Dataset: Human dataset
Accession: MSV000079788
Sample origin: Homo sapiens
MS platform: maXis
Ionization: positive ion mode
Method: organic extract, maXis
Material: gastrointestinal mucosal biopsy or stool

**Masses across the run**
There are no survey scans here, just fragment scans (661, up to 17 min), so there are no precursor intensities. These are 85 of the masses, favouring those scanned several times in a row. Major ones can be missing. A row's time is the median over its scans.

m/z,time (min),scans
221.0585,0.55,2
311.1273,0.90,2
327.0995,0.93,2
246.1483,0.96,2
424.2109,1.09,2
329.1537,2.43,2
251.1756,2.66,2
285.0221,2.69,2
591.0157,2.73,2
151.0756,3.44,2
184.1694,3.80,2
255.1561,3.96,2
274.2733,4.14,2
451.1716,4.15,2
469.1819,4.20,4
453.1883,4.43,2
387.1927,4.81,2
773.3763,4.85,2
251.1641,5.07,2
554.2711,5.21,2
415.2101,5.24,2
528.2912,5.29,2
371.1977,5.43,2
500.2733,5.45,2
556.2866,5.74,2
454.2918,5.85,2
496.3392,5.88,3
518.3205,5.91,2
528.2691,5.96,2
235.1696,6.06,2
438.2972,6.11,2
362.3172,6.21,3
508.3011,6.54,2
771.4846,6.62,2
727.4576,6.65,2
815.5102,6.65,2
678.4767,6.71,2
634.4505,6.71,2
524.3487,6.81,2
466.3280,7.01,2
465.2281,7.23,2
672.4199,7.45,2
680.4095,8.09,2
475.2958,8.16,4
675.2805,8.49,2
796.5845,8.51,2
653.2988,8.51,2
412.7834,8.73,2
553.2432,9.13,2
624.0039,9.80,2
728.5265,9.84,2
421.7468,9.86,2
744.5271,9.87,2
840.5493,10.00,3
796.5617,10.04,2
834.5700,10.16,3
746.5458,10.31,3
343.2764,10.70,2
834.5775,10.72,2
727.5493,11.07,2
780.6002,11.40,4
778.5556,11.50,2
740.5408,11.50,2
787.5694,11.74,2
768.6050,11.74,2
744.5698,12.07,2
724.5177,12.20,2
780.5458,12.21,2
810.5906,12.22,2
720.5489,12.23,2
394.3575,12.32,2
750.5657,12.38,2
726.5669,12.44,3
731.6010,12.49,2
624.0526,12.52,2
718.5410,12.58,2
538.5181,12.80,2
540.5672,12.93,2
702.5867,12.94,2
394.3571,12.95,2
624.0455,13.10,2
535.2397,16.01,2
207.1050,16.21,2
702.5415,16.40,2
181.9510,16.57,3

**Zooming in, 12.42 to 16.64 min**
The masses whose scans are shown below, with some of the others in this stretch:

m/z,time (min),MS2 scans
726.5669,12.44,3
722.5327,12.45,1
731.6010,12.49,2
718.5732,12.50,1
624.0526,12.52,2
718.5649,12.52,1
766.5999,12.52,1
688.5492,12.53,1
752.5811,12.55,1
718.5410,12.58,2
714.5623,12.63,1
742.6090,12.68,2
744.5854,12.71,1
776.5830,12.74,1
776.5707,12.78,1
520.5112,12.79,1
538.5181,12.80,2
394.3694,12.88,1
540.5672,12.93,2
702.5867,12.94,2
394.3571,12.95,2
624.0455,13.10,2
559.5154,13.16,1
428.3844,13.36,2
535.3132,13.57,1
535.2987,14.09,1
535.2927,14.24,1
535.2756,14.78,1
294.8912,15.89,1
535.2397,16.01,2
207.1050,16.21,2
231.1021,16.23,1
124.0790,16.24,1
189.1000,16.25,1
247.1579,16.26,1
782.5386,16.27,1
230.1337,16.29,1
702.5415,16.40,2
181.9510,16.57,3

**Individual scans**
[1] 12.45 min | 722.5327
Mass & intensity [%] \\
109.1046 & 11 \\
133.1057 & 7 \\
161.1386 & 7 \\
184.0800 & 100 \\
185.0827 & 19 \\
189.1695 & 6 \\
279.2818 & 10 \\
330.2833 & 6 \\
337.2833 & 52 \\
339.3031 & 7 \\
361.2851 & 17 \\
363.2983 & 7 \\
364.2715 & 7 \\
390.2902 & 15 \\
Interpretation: Small ions: 161.1386 C6H17N4O+. Formula: undetermined. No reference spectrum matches.

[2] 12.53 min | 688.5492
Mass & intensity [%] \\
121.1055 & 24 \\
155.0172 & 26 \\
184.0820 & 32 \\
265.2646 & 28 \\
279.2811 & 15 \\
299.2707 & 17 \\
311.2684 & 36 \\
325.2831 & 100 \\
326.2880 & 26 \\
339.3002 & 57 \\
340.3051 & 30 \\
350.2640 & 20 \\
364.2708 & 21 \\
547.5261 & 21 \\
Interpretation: Mass differences fit C2H8NO4P to 547.5261. Formula: undetermined. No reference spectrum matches.

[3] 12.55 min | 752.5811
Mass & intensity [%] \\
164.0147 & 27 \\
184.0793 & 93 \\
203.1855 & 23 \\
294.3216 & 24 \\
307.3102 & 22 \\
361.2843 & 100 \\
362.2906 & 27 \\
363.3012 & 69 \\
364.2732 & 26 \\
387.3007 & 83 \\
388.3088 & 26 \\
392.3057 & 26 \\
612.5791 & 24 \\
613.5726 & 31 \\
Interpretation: Best ion formula, uncertain: C47H78NO6+.

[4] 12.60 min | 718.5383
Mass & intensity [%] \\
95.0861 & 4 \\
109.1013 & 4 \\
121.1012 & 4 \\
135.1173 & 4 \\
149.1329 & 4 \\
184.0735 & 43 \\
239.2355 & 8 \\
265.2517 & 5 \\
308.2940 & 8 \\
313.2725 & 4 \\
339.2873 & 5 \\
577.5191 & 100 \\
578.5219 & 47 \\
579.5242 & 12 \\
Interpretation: Ion formula C39H77NO8P+; adduct and structure open. Likely class: Glycerophospholipids.
Assigned peaks:
- 109.1013 = C8H13+
- 121.1012 = C9H13+
- 239.2355 = C16H31O+
- 265.2517 = C18H33O+
- 308.2940 = C20H38NO+
- 313.2725 = C19H37O3+
- 339.2873 = C21H39O3+
- 577.5191 = C37H69O4+

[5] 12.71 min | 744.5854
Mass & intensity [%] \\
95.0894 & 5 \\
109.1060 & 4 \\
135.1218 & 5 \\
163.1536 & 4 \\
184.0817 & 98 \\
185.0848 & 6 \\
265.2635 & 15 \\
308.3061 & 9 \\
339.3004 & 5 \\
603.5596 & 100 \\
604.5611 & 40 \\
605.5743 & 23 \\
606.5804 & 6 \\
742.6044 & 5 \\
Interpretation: Likely formula C42H82NO7P ([M+H]+, ion C42H83NO7P+).

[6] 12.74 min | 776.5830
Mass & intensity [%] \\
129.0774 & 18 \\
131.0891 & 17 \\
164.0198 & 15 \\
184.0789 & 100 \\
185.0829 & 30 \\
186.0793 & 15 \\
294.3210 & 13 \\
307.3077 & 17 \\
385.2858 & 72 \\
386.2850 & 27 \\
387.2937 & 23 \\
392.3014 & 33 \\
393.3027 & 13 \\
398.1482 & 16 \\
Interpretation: Best ion formula, uncertain: C42H83NO9P+. This scan alone may not settle the call.

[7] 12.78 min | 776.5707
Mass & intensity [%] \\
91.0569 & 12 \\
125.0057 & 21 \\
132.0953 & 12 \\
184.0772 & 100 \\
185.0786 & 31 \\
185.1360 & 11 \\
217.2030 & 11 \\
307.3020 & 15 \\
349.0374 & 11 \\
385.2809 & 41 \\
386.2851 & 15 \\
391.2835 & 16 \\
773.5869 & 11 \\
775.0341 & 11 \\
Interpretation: Best ion formula, uncertain: C42H83NO9P+. This scan alone may not settle the call.

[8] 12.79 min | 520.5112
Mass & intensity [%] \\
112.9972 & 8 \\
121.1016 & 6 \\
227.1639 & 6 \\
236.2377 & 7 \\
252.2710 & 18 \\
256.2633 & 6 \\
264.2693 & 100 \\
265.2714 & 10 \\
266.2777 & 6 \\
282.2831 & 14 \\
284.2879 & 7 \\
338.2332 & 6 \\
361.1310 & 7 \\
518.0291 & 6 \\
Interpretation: Best ion formula, uncertain: C34H66NO2+. Likely class: Sphingolipids.
Assigned peaks:
- 121.1016 = C9H13+
- 236.2377 = C16H30N+
- 256.2633 = C16H34NO+
- 264.2693 = C18H34N+

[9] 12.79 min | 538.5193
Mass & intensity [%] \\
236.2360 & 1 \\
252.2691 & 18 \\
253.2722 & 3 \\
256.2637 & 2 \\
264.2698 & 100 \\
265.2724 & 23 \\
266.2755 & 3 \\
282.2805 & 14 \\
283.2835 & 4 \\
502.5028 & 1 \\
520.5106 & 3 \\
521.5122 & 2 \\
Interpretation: ceramide; Cer 18:1;O2/16:0; C34H67NO3; [M+H]+.
Assigned peaks:
- 252.2691 = C17H34N+
- 264.2698 = C18H34N+
- 282.2805 = C18H36NO+

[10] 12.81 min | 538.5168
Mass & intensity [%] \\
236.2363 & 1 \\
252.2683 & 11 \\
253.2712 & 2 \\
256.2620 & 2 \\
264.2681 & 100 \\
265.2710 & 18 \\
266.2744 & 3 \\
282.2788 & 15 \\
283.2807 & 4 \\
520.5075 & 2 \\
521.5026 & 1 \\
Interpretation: Level 3: Cer 18:1;O2/16:0 | C34H67NO3 | [M+H]+. Double-bond positions are not determined.
Assigned peaks:
- 252.2683 = C17H34N+
- 264.2681 = C18H34N+
- 282.2788 = C18H36NO+

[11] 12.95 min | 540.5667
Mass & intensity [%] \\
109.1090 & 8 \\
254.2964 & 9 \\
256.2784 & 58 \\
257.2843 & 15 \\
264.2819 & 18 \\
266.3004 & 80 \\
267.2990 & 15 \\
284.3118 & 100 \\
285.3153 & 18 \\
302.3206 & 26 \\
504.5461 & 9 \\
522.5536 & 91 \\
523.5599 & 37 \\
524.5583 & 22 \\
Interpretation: Best ion formula, uncertain: C35H74NO2+. Much of the strong signal is not assigned to this ion.

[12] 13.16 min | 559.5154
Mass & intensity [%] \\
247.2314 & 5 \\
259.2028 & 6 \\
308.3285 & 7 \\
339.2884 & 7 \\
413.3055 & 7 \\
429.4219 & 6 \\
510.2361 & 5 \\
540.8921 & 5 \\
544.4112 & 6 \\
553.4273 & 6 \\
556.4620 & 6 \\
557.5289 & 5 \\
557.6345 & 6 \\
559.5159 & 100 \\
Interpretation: Ion formula C34H68N2NaO2+; adduct and structure open. Another ion of the same compound would help confirm this.

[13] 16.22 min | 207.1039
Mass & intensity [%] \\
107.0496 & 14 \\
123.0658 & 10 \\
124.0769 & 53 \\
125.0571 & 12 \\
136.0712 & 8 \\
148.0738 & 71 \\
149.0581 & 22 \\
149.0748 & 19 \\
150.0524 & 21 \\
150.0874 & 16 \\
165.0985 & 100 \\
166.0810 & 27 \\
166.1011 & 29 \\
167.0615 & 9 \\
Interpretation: Small ions: 107.0496 C7H7O+. Formula: undetermined. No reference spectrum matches.

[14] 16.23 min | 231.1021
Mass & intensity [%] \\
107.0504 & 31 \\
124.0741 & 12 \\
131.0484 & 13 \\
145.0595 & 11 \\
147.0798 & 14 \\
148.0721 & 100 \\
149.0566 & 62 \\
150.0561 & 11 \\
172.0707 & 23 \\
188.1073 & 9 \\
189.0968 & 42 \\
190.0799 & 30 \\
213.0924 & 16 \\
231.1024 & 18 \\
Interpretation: Mass differences fit H2O to 213.0924. Formula: undetermined. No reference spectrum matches.

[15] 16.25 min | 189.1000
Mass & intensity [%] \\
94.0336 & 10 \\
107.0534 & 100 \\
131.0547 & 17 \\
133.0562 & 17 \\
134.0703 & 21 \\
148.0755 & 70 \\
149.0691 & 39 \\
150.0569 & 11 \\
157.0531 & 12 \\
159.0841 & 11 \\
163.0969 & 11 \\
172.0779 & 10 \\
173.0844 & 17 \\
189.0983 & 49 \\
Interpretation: Formula: undetermined. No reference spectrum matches.

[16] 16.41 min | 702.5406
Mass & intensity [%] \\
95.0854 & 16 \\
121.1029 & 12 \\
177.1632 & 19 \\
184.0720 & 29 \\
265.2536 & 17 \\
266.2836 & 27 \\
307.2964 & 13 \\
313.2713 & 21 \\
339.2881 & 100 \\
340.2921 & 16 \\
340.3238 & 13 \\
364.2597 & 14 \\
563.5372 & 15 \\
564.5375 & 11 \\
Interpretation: Ion formula C39H77NO7P+; adduct and structure open.
Assigned peaks:
- 95.0854 = C7H11+
- 177.1632 = C13H21+
- 265.2536 = C18H33O+
- 266.2836 = C18H36N+
- 307.2964 = C21H39O+
- 313.2713 = C19H37O3+
- 339.2881 = C21H39O3+
- 563.5372 = C37H71O3+

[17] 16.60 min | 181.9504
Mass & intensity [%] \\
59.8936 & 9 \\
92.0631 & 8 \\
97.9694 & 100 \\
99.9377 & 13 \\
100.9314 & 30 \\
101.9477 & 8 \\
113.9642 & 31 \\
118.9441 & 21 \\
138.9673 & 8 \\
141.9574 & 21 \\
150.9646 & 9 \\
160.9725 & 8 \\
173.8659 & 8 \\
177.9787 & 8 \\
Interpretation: Likely inorganic or metal-containing ion. This scan alone may not settle the call.

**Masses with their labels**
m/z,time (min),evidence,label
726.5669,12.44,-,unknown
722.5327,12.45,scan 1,unknown
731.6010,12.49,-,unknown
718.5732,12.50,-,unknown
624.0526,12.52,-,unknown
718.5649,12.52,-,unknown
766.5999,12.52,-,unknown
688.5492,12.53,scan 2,unknown
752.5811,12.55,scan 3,tentatively C47H78NO6+
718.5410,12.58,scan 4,C39H77NO8P+
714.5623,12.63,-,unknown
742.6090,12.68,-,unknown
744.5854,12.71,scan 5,probably C42H82NO7P [M+H]+
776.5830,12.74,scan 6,tentatively C42H83NO9P+
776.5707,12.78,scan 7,tentatively C42H83NO9P+
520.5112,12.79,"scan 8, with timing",probably [M+H-H2O]+ of the molecule that gives 538.5181 (Cer 18:1;O2/16:0)
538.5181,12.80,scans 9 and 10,"Cer 18:1;O2/16:0, C34H67NO3 [M+H]+"
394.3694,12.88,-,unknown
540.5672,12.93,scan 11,tentatively C35H74NO2+ (the spectrum may be mixed)
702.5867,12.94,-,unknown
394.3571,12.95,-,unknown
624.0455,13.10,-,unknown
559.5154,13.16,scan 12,probably C34H68N2NaO2+
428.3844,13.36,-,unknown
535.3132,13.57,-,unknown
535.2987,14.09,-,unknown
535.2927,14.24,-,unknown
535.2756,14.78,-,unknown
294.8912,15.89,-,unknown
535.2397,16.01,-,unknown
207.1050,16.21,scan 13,unknown
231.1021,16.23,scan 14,unknown
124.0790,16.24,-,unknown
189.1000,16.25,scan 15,unknown
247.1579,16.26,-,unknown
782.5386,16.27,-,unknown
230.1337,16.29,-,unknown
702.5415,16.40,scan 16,C39H77NO7P+
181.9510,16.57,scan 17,probably an inorganic or metal-containing ion

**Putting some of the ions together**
- At 12.80 min, 2 masses probably come from one molecule, Cer 18:1;O2/16:0 (C34H67NO3): 538.5181 [M+H]+ and 520.5112 [M+H-H2O]+.